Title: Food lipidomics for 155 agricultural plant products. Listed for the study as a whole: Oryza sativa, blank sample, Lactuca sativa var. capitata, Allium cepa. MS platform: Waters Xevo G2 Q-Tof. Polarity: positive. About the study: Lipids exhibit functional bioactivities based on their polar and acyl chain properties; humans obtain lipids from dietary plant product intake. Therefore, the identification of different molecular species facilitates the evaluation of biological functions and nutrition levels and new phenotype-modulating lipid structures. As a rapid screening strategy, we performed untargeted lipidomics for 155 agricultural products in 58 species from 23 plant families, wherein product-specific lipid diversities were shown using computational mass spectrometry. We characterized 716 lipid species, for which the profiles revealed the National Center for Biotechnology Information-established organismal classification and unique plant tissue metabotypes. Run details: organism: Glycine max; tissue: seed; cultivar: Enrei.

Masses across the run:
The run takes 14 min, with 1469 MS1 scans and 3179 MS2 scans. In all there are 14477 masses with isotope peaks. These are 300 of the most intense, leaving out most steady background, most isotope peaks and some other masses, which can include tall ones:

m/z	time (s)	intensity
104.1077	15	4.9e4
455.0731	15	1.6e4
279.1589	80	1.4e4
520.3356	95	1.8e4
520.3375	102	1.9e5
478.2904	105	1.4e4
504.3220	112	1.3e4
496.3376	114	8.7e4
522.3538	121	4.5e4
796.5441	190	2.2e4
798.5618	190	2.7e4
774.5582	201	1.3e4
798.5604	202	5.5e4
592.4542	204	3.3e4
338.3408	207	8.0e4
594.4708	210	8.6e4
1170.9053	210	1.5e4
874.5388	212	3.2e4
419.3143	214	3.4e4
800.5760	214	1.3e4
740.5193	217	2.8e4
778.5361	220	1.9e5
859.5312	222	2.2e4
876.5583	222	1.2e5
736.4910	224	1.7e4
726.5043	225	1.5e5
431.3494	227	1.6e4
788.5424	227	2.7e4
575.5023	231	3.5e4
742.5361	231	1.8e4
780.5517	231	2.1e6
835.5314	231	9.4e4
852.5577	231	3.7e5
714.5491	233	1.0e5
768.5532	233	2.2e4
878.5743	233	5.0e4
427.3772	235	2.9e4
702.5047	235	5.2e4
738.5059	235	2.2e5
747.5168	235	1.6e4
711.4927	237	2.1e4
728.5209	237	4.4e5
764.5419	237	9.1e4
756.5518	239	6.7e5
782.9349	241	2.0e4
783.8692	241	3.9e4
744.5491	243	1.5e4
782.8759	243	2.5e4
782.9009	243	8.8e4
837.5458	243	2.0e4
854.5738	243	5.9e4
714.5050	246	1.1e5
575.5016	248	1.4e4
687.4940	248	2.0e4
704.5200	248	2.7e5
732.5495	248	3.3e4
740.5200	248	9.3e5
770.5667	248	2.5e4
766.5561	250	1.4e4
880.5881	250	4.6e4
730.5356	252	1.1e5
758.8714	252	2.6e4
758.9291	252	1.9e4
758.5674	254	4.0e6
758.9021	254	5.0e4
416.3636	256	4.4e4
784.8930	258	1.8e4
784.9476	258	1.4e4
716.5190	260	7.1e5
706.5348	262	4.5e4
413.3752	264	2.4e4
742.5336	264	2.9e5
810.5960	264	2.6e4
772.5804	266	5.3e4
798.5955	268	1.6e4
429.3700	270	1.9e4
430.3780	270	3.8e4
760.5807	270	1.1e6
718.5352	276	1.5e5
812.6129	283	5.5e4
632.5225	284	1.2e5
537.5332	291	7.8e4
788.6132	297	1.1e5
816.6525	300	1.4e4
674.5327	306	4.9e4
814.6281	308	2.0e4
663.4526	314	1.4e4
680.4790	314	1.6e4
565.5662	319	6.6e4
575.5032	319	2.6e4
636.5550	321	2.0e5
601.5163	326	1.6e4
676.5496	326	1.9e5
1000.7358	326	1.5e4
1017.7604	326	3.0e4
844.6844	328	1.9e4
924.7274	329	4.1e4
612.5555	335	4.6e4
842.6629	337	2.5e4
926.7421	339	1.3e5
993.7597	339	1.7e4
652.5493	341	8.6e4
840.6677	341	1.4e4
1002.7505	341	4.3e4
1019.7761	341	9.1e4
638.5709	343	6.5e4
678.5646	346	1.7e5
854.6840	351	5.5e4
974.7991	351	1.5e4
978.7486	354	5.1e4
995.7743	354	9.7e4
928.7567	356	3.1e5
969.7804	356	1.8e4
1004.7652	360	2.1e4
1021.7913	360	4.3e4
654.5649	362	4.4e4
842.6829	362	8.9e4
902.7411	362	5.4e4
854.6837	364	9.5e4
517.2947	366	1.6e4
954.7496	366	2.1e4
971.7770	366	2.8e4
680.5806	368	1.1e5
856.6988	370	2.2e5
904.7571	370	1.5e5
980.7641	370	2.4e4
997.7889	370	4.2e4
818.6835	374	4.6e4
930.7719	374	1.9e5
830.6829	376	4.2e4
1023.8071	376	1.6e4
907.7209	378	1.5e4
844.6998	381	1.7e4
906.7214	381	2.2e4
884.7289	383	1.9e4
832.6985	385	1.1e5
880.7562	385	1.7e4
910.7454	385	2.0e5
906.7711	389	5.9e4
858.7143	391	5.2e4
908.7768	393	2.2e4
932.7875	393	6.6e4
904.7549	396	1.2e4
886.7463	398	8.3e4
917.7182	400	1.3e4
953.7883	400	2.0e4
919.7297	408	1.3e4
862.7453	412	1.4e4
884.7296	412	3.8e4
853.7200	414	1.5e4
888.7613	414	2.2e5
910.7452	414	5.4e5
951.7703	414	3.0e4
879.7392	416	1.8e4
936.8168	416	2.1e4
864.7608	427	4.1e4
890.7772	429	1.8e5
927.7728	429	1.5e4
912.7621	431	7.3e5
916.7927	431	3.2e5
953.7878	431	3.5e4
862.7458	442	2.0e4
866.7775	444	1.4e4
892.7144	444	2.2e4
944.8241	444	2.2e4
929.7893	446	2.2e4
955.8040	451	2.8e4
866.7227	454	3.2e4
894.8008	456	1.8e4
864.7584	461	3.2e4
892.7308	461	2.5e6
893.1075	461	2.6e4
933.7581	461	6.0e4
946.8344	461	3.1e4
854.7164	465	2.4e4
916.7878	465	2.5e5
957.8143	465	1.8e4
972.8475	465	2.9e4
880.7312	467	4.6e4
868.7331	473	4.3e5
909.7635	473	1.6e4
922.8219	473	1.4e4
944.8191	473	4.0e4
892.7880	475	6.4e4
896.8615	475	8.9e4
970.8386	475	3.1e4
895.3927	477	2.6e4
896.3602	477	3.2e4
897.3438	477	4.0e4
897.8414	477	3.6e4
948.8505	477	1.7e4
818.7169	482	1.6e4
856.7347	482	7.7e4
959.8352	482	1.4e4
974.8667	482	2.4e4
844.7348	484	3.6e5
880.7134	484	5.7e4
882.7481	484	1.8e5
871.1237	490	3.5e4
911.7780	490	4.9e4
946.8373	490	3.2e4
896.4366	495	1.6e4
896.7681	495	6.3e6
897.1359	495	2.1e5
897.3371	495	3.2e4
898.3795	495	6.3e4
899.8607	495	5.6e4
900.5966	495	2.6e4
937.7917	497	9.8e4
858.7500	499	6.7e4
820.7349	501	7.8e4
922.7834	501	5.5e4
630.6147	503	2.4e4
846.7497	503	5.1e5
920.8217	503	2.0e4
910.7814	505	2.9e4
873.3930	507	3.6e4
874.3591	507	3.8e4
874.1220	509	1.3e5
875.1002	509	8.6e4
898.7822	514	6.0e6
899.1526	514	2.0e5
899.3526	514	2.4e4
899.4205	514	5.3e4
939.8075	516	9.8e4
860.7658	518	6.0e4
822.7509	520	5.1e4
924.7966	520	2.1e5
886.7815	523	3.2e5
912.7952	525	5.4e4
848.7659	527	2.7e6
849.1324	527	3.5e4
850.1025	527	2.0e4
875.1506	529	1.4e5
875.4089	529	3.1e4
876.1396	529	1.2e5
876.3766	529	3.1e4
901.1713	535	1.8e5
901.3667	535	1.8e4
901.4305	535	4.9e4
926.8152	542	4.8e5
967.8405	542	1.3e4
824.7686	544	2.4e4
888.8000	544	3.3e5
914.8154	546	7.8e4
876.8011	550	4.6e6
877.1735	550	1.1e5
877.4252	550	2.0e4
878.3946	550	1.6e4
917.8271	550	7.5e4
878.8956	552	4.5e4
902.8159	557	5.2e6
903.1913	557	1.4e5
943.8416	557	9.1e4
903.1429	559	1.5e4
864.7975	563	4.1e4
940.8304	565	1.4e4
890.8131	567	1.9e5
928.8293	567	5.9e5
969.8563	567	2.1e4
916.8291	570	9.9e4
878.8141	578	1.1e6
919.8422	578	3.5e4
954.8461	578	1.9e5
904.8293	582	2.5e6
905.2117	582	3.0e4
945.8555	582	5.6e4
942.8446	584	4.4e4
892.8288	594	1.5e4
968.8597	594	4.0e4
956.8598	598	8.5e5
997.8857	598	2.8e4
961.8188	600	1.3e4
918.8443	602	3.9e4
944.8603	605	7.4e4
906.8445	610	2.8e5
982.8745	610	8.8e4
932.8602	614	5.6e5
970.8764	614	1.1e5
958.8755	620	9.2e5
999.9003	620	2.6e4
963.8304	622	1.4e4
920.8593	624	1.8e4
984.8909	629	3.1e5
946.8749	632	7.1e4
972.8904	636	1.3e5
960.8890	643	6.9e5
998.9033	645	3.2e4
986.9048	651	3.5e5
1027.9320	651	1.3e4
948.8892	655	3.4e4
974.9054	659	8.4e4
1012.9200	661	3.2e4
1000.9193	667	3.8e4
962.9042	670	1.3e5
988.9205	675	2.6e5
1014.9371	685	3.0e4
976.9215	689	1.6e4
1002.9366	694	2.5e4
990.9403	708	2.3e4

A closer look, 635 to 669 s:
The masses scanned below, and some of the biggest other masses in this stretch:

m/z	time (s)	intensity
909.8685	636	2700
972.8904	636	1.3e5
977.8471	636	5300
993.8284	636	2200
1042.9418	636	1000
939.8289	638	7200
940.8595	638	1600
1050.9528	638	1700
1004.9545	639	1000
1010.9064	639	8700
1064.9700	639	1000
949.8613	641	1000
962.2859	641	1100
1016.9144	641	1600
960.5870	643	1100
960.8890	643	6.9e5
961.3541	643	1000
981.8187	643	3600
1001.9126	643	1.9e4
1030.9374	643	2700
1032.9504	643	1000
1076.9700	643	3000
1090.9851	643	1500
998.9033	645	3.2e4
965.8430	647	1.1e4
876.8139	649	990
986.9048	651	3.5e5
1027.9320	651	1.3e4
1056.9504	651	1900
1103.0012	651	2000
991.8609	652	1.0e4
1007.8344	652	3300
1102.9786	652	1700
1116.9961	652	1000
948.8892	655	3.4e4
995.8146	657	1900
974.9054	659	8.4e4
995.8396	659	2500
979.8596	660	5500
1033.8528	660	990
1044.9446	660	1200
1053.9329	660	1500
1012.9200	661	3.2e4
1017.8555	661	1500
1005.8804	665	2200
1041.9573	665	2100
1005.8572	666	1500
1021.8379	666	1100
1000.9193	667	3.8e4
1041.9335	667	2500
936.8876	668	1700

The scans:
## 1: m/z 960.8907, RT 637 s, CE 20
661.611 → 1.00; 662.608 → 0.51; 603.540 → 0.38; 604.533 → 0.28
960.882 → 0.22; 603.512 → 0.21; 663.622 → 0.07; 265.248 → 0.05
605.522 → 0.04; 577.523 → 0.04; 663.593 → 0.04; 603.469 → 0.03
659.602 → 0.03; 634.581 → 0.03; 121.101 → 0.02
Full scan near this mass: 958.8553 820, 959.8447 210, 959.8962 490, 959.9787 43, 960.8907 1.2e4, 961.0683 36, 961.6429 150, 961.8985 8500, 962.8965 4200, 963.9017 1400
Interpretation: The ion is C61H118NO6+. Likely class: Glycerolipids.
Peak formulas, by exact mass: m/z 604.533 C38H70NO4+; m/z 661.611 C43H81O4+; m/z 662.608 C42H80NO4+

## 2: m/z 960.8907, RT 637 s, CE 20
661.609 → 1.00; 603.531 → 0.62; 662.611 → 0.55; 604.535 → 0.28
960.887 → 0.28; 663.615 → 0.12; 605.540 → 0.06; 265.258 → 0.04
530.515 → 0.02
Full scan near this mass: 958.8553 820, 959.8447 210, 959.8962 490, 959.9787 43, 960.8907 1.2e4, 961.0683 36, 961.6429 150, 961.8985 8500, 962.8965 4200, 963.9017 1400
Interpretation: The ion is C61H118NO6+.
Peak formulas, by exact mass: m/z 603.531 C39H71O4+; m/z 661.609 C43H81O4+; m/z 662.611 C42H80NO4+; m/z 960.887 precursor

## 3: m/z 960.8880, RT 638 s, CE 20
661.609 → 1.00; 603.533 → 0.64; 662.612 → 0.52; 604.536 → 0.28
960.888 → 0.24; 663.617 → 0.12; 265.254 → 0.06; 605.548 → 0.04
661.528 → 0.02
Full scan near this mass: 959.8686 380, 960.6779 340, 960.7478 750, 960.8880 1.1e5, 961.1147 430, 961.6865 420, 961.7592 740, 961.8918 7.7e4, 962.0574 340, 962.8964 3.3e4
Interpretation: The ion is C61H118NO6+. Likely class: Glycerolipids.
Peak formulas, by exact mass: m/z 265.254 C18H33O+; m/z 603.533 C39H71O4+; m/z 605.548 C39H73O4+; m/z 661.609 C43H81O4+; m/z 662.612 C42H80NO4+; m/z 960.888 precursor

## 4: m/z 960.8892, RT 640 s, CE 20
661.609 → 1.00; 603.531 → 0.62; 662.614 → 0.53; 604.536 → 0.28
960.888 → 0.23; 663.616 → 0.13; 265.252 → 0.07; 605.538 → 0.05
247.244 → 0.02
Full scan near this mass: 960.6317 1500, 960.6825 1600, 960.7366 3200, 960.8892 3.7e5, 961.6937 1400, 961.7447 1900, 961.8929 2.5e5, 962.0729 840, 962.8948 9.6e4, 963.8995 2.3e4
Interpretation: [M+NH4]+ of TG 58:2, C61H114O6 (rule-based lipid annotation).
Peak formulas, by exact mass: m/z 265.252 C18H33O+; m/z 603.531 C39H71O4+; m/z 661.609 C43H81O4+; m/z 960.888 precursor

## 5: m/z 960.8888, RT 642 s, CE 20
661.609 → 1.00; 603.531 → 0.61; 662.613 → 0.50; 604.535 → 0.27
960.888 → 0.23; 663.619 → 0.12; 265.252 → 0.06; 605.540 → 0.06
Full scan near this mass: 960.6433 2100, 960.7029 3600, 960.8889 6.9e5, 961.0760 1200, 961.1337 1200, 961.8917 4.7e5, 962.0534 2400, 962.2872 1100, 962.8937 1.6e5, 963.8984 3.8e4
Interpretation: Level 3: TG 58:2 | C61H114O6 | [M+NH4]+.
Peak formulas, by exact mass: m/z 265.252 C18H33O+; m/z 603.531 C39H71O4+; m/z 960.888 precursor

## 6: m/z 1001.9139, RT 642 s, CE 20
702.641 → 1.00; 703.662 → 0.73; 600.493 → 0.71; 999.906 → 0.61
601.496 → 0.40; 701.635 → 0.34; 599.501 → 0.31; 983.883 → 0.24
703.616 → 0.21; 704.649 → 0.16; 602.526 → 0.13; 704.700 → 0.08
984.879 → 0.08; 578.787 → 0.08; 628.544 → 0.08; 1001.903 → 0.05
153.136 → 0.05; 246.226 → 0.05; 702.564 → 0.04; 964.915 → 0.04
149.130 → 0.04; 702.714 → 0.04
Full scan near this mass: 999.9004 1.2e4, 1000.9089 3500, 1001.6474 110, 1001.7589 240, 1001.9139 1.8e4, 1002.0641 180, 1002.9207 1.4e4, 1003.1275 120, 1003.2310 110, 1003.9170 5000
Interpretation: The ion is C63H121N2O6+. This ion alone may not settle the call.
Peak formulas, by exact mass: m/z 599.501 C34H67N2O6+; m/z 701.635 C45H83NO4+•; m/z 702.641 C45H84NO4+; m/z 703.662 C46H87O4+; m/z 983.883 C63H117NO6+•

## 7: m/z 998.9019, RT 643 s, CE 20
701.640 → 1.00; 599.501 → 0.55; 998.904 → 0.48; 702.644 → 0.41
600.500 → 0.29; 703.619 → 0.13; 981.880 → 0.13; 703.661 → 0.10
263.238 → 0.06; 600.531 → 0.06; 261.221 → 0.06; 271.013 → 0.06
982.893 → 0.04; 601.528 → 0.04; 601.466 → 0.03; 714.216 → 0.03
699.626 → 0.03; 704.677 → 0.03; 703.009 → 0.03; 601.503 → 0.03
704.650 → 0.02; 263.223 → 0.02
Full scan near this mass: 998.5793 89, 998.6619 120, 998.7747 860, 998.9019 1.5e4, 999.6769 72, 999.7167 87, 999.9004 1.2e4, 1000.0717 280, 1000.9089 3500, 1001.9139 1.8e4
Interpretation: The ion is C64H120NO6+. Likely class: Glycerolipids.
Peak formulas, by exact mass: m/z 261.221 C18H29O+; m/z 263.238 C18H31O+; m/z 599.501 C39H67O4+; m/z 600.500 C38H66NO4+; m/z 701.640 C46H85O4+; m/z 703.661 C46H87O4+; m/z 981.880 C64H117O6+ (NH3 lost); m/z 998.904 precursor

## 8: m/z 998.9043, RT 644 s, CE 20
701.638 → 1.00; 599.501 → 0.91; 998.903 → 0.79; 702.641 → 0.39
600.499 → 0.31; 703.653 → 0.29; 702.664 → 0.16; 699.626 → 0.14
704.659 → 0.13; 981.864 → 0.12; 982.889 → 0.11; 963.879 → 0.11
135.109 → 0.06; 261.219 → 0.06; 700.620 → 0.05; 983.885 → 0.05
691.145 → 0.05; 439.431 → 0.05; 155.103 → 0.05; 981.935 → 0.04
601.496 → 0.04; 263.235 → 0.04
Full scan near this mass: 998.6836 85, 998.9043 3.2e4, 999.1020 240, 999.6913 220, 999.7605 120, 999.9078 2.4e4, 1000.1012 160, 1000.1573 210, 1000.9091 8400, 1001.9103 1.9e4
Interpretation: Level 4: C64H120NO6+.
Peak formulas, by exact mass: m/z 439.431 C32H55+; m/z 599.501 C39H67O4+; m/z 600.499 C38H66NO4+; m/z 699.626 C46H83O4+; m/z 700.620 C45H82NO4+; m/z 702.664 C42H88NO6+; m/z 704.659 C45H86NO4+; m/z 963.879 C64H115O5+ (H2O + NH3 lost); m/z 982.889 C64H118O6+•; m/z 998.903 precursor

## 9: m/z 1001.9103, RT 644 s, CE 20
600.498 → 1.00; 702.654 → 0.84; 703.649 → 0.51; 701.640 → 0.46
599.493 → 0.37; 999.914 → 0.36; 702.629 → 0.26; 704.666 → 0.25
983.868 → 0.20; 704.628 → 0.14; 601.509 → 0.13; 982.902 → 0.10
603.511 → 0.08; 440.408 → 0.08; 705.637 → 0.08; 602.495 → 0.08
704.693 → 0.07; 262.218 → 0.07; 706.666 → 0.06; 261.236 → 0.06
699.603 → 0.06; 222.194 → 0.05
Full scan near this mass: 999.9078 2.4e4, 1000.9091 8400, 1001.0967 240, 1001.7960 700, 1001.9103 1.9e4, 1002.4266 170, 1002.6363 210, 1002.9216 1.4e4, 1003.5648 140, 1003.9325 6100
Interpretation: Tentative composition C63H121N2O6+. This ion alone may not settle the call.
Peak formulas, by exact mass: m/z 262.218 C17H28NO+; m/z 440.408 C27H54NO3+; m/z 601.509 C38H67NO4+•; m/z 603.511 C37H67N2O4+; m/z 702.629 C44H82N2O4+•; m/z 702.654 C46H86O4+•; m/z 703.649 C45H85NO4+•; m/z 704.628 C45H84O5+•; m/z 704.693 C46H90NO3+; m/z 705.637 C45H85O5+; m/z 982.902 C63H118N2O5+•

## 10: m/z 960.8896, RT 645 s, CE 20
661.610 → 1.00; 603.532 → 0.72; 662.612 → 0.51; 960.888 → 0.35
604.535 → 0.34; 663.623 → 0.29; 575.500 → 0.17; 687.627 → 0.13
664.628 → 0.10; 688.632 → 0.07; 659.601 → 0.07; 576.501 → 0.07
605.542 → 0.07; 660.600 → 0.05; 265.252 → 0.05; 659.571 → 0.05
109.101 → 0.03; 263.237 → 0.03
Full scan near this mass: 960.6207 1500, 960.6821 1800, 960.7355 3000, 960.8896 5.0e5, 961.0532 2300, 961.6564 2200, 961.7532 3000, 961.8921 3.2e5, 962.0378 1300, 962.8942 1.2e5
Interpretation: The ion is C61H118NO6+. Likely class: Glycerolipids.
Peak formulas, by exact mass: m/z 265.252 C18H33O+; m/z 575.500 C37H67O4+; m/z 603.532 C39H71O4+; m/z 659.601 C43H79O4+; m/z 661.610 C43H81O4+; m/z 662.612 C42H80NO4+; m/z 687.627 C45H83O4+; m/z 960.888 precursor

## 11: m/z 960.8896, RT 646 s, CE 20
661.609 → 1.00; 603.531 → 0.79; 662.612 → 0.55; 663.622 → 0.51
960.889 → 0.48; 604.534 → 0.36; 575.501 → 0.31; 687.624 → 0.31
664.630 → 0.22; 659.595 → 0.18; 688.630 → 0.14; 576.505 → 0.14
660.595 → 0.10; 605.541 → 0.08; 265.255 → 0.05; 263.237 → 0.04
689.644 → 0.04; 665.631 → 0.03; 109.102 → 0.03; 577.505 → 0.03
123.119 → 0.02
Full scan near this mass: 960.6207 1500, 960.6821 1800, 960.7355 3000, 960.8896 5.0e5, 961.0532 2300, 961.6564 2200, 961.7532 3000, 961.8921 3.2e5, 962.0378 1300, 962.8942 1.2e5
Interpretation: The ion is C61H118NO6+. Likely class: Glycerolipids.
Peak formulas, by exact mass: m/z 263.237 C18H31O+; m/z 575.501 C37H67O4+; m/z 603.531 C39H71O4+; m/z 659.595 C43H79O4+; m/z 660.595 C42H78NO4+; m/z 661.609 C43H81O4+; m/z 662.612 C42H80NO4+; m/z 960.889 precursor

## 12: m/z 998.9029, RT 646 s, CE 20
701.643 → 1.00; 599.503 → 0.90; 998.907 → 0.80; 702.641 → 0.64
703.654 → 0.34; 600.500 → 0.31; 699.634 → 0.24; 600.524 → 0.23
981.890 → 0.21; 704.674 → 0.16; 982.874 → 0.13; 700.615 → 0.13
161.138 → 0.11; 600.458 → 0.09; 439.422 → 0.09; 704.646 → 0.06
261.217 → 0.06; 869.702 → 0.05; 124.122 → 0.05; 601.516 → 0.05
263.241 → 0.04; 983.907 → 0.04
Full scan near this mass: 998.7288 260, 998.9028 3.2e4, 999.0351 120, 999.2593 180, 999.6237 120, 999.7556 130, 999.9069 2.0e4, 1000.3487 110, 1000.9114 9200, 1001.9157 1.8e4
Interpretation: The ion is C64H120NO6+. Likely class: Glycerolipids.
Peak formulas, by exact mass: m/z 599.503 C39H67O4+; m/z 600.500 C38H66NO4+; m/z 600.524 C35H70NO6+; m/z 601.516 C39H69O4+; m/z 701.643 C46H85O4+; m/z 702.641 C45H84NO4+; m/z 981.890 C64H117O6+ (NH3 lost); m/z 982.874 C63H116NO6+ (CH4 lost); m/z 998.907 precursor

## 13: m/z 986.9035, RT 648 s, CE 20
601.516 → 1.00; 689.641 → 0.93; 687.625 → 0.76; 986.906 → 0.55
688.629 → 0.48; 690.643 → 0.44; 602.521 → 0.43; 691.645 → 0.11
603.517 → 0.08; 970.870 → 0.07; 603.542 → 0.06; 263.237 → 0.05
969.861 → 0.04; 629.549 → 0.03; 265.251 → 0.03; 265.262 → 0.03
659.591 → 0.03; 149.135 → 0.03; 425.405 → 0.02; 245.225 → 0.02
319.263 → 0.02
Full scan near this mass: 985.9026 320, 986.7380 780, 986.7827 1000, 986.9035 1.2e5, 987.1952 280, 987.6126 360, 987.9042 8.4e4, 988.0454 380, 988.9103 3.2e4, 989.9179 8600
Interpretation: The ion is C63H120NO6+. Likely class: Glycerolipids.
Peak formulas, by exact mass: m/z 263.237 C18H31O+; m/z 601.516 C39H69O4+; m/z 687.625 C45H83O4+; m/z 689.641 C45H85O4+; m/z 986.906 precursor

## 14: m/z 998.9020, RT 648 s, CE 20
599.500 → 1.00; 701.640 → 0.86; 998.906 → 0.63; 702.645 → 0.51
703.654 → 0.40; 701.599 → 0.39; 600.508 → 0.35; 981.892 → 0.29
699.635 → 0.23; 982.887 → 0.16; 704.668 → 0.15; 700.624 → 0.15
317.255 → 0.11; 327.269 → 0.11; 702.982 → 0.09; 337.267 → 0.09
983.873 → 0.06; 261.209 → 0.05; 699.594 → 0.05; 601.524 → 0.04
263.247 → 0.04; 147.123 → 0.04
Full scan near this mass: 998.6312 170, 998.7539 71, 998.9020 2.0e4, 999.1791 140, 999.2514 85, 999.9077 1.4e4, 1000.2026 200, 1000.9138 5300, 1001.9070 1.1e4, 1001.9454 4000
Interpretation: The ion is C64H120NO6+. Likely class: Glycerolipids.
Peak formulas, by exact mass: m/z 327.269 C23H35O+; m/z 599.500 C39H67O4+; m/z 600.508 C39H68O4+•; m/z 699.594 C45H79O5+; m/z 700.624 C45H82NO4+; m/z 701.599 C44H79NO5+•; m/z 982.887 C64H118O6+•; m/z 998.906 precursor

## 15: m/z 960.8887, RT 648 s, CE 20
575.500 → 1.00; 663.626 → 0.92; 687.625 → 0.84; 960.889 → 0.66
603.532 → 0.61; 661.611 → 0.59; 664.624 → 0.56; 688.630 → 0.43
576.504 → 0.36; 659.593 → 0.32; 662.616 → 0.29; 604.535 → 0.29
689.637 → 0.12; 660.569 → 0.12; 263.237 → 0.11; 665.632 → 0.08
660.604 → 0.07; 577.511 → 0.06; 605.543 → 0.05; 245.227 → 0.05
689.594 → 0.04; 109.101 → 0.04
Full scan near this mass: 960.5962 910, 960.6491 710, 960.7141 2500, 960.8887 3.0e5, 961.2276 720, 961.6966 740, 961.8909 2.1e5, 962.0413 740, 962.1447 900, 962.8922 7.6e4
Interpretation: The ion is C61H118NO6+. Likely class: Glycerolipids.
Peak formulas, by exact mass: m/z 245.227 C18H29+; m/z 263.237 C18H31O+; m/z 575.500 C37H67O4+; m/z 603.532 C39H71O4+; m/z 659.593 C43H79O4+; m/z 660.569 C42H76O5+•; m/z 661.611 C43H81O4+; m/z 663.626 C43H83O4+; m/z 664.624 C42H82NO4+; m/z 687.625 C45H83O4+; m/z 960.889 precursor

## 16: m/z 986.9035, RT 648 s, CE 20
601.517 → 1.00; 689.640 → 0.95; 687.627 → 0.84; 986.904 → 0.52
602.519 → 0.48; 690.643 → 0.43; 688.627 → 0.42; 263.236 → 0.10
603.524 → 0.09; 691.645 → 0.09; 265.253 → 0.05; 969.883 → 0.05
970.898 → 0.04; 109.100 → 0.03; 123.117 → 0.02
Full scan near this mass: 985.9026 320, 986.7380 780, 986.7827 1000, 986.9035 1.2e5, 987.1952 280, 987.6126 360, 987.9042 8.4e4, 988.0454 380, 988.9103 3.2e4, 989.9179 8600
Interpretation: The ion is C63H120NO6+. Likely class: Glycerolipids.
Peak formulas, by exact mass: m/z 263.236 C18H31O+; m/z 265.253 C18H33O+; m/z 601.517 C39H69O4+; m/z 687.627 C45H83O4+; m/z 689.640 C45H85O4+; m/z 969.883 C63H117O6+ (NH3 lost); m/z 986.904 precursor

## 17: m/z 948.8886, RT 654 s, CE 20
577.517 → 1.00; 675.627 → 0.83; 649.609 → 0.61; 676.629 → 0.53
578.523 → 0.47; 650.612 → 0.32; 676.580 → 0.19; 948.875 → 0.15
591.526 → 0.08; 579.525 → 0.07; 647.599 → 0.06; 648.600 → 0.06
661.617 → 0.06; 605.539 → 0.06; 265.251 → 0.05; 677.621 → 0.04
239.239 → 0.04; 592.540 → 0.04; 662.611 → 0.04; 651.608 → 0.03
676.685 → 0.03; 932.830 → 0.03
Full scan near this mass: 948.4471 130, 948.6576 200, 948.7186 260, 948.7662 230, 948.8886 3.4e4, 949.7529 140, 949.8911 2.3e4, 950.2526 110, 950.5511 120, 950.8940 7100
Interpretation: The ion is C60H118NO6+. Likely class: Glycerolipids.
Peak formulas, by exact mass: m/z 265.251 C18H33O+; m/z 577.517 C37H69O4+; m/z 647.599 C42H79O4+; m/z 649.609 C42H81O4+; m/z 650.612 C41H80NO4+; m/z 661.617 C43H81O4+; m/z 675.627 C44H83O4+

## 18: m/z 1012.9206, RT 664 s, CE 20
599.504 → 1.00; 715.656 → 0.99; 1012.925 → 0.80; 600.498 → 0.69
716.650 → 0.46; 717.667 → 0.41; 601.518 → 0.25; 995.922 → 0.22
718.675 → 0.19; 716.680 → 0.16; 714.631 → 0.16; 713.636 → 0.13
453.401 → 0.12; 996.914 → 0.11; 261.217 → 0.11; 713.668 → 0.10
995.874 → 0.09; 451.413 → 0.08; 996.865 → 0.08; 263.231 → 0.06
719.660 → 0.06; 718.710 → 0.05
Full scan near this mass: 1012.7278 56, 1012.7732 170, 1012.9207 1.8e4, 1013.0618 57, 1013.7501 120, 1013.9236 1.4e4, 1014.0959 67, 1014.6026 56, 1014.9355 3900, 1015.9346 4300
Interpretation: The ion is C65H122NO6+.
Peak formulas, by exact mass: m/z 451.413 C29H55O3+; m/z 599.504 C39H67O4+; m/z 600.498 C38H66NO4+; m/z 601.518 C39H69O4+; m/z 713.636 C46H83NO4+•; m/z 715.656 C47H87O4+; m/z 716.680 C43H90NO6+; m/z 717.667 C46H87NO4+•; m/z 718.675 C46H88NO4+; m/z 718.710 C47H92NO3+; m/z 995.922 C65H121NO5+•; m/z 996.914 C65H120O6+•; m/z 1012.925 precursor

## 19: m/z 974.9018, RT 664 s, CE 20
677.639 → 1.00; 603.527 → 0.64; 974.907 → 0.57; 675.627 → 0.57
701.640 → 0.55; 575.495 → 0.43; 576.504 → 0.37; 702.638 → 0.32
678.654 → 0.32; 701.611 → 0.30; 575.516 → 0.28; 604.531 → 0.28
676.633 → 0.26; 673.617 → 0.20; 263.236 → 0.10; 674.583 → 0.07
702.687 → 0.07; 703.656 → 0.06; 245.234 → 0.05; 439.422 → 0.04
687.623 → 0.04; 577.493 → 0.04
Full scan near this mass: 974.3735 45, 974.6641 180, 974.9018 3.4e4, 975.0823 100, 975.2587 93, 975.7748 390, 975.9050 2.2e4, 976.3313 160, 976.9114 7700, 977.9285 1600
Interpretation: The ion is C62H120NO6+. Likely class: Glycerolipids.
Peak formulas, by exact mass: m/z 263.236 C18H31O+; m/z 673.617 C44H81O4+; m/z 675.627 C44H83O4+; m/z 701.640 C46H85O4+; m/z 702.638 C45H84NO4+; m/z 703.656 C46H87O4+; m/z 974.907 precursor

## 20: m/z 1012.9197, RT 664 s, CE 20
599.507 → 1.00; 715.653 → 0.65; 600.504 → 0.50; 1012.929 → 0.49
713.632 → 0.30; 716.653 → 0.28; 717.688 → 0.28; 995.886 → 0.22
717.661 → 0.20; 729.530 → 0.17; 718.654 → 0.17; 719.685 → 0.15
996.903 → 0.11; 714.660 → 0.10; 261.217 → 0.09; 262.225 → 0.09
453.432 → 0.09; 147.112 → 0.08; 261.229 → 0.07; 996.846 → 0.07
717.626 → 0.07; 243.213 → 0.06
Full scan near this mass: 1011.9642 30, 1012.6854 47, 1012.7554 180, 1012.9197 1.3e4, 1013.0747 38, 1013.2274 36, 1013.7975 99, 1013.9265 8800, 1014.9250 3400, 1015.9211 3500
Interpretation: The ion is C65H122NO6+.

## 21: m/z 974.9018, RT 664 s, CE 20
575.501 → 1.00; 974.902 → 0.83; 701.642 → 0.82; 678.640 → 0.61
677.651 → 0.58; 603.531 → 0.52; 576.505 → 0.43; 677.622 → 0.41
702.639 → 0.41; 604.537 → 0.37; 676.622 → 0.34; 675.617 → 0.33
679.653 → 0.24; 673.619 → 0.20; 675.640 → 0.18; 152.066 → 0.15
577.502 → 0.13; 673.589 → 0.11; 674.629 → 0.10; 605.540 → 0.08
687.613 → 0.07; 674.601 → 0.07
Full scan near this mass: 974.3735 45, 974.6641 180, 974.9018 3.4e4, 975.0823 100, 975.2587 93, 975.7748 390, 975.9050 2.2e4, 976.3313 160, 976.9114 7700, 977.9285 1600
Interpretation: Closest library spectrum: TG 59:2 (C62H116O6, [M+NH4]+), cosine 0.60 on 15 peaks; too weak to name it.

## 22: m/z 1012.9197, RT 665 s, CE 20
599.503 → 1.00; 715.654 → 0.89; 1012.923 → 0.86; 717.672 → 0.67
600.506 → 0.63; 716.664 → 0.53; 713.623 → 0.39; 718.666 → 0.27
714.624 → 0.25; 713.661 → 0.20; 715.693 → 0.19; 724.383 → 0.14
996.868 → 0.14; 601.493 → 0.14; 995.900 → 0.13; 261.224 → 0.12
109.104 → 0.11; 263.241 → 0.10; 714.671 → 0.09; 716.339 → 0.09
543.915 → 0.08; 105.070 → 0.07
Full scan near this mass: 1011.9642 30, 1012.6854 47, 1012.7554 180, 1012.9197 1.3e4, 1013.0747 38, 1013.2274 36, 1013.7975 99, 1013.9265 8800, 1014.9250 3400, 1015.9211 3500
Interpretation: The ion is C65H122NO6+. Likely class: Glycerolipids.
Peak formulas, by exact mass: m/z 105.070 C8H9+; m/z 599.503 C39H67O4+; m/z 713.661 C44H89O6+; m/z 715.693 C48H91O3+; m/z 716.664 C47H88O4+•; m/z 717.672 C47H89O4+; m/z 718.666 C46H88NO4+; m/z 995.900 C65H119O6+ (NH3 lost); m/z 1012.923 precursor

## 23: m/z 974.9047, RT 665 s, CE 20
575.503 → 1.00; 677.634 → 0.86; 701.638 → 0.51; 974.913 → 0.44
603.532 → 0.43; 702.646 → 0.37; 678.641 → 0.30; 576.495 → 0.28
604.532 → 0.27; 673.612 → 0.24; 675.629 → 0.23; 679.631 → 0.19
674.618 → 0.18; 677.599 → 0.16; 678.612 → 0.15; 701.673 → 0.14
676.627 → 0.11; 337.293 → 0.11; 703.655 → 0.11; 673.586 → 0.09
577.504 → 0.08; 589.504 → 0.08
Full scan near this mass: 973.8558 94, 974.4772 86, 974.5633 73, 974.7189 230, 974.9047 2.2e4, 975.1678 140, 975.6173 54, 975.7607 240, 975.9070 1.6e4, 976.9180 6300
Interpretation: The ion is C62H120NO6+. Likely class: Glycerolipids.
Peak formulas, by exact mass: m/z 575.503 C37H67O4+; m/z 576.495 C36H66NO4+; m/z 603.532 C39H71O4+; m/z 604.532 C38H70NO4+; m/z 673.612 C44H81O4+; m/z 674.618 C44H82O4+•; m/z 675.629 C44H83O4+; m/z 676.627 C43H82NO4+; m/z 677.599 C42H79NO5+•; m/z 678.641 C43H84NO4+; m/z 974.913 precursor

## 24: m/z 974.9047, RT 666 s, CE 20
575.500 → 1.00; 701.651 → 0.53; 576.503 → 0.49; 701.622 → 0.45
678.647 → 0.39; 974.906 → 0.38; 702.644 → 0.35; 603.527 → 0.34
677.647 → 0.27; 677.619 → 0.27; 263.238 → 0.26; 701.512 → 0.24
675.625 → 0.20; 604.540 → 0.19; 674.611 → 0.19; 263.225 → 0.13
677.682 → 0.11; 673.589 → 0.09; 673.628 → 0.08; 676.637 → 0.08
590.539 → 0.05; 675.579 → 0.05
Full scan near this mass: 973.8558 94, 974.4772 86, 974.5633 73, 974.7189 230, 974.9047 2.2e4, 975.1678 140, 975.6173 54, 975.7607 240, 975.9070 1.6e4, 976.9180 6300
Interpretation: The ion is C62H120NO6+. Likely class: Glycerolipids.
Peak formulas, by exact mass: m/z 263.225 C17H29NO+•; m/z 263.238 C18H31O+; m/z 575.500 C37H67O4+; m/z 590.539 C34H72NO6+; m/z 604.540 C39H72O4+•; m/z 674.611 C43H80NO4+; m/z 675.625 C44H83O4+; m/z 677.647 C44H85O4+; m/z 677.682 C45H89O3+; m/z 974.906 precursor

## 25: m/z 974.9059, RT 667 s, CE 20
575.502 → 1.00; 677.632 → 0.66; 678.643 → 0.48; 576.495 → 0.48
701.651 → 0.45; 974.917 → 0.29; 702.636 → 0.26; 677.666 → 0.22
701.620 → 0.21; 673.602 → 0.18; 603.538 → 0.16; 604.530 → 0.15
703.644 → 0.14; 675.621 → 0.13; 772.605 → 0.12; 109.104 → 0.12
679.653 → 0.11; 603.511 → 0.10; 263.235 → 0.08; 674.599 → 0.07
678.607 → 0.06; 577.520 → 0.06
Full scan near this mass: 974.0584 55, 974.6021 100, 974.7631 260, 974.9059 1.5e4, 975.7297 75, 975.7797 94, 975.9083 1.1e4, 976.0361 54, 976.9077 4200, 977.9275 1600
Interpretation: The ion is C62H120NO6+. Likely class: Glycerolipids.
Peak formulas, by exact mass: m/z 263.235 C18H31O+; m/z 575.502 C37H67O4+; m/z 576.495 C36H66NO4+; m/z 577.520 C37H69O4+; m/z 603.538 C39H71O4+; m/z 604.530 C38H70NO4+; m/z 673.602 C43H79NO4+•; m/z 678.607 C42H80NO5+; m/z 678.643 C43H84NO4+; m/z 702.636 C45H84NO4+; m/z 703.644 C45H85NO4+•; m/z 974.917 precursor

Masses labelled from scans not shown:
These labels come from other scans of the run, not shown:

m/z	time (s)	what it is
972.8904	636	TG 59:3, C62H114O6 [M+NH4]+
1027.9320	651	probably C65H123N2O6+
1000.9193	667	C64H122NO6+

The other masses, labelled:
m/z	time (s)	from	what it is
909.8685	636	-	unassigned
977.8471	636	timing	probably [M+Na]+ of the molecule that gives 972.8904 (TG 59:3)
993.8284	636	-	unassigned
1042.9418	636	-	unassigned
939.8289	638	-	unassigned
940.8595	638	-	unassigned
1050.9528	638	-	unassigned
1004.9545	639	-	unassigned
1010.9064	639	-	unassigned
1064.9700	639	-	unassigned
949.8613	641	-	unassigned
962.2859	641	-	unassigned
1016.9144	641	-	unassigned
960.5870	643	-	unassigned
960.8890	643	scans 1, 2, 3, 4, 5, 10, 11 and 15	TG 58:2, C61H114O6 [M+NH4]+
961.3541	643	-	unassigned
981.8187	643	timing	probably [M+K]+ of the molecule that gives 960.8890 (TG 58:2)
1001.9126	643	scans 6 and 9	probably C63H121N2O6+
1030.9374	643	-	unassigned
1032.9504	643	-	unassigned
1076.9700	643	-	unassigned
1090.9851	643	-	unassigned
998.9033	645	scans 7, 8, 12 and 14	C64H120NO6+
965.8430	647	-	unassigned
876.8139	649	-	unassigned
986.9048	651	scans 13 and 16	C63H120NO6+, which with 991.8609 and 1007.8344 fits [M+NH4]+ of C63H116O6
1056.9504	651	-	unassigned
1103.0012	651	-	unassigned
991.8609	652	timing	probably [M+Na]+ of the molecule that gives 986.9048 (C63H116O6)
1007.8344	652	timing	probably [M+K]+ of the molecule that gives 986.9048 (C63H116O6)
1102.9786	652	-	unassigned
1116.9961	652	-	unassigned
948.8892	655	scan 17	C60H118NO6+
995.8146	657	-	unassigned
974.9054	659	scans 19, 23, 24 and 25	C62H120NO6+, which with 979.8596 and 995.8396 fits [M+NH4]+ of C62H116O6
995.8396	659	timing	probably [M+K]+ of the molecule that gives 974.9054 (C62H116O6)
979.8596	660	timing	probably [M+Na]+ of the molecule that gives 974.9054 (C62H116O6)
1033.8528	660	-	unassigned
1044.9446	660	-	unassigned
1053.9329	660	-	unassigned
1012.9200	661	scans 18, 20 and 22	C65H122NO6+
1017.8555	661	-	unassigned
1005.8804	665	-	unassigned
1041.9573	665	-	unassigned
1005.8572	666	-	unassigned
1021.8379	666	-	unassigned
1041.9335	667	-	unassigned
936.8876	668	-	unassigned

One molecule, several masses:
- At 636 s, 2 masses probably come from one molecule, TG 59:3 (C62H114O6): 972.8904 [M+NH4]+ and 977.8471 [M+Na]+.
- At 643 s, 2 masses probably come from one molecule, TG 58:2 (C61H114O6): 960.8890 [M+NH4]+ and 981.8187 [M+K]+.
- At 651 s, 3 masses probably come from one molecule, C63H116O6: 986.9048 [M+NH4]+, 991.8609 [M+Na]+ and 1007.8344 [M+K]+.
- At 659 s, 3 masses probably come from one molecule, C62H116O6: 974.9054 [M+NH4]+, 979.8596 [M+Na]+ and 995.8396 [M+K]+.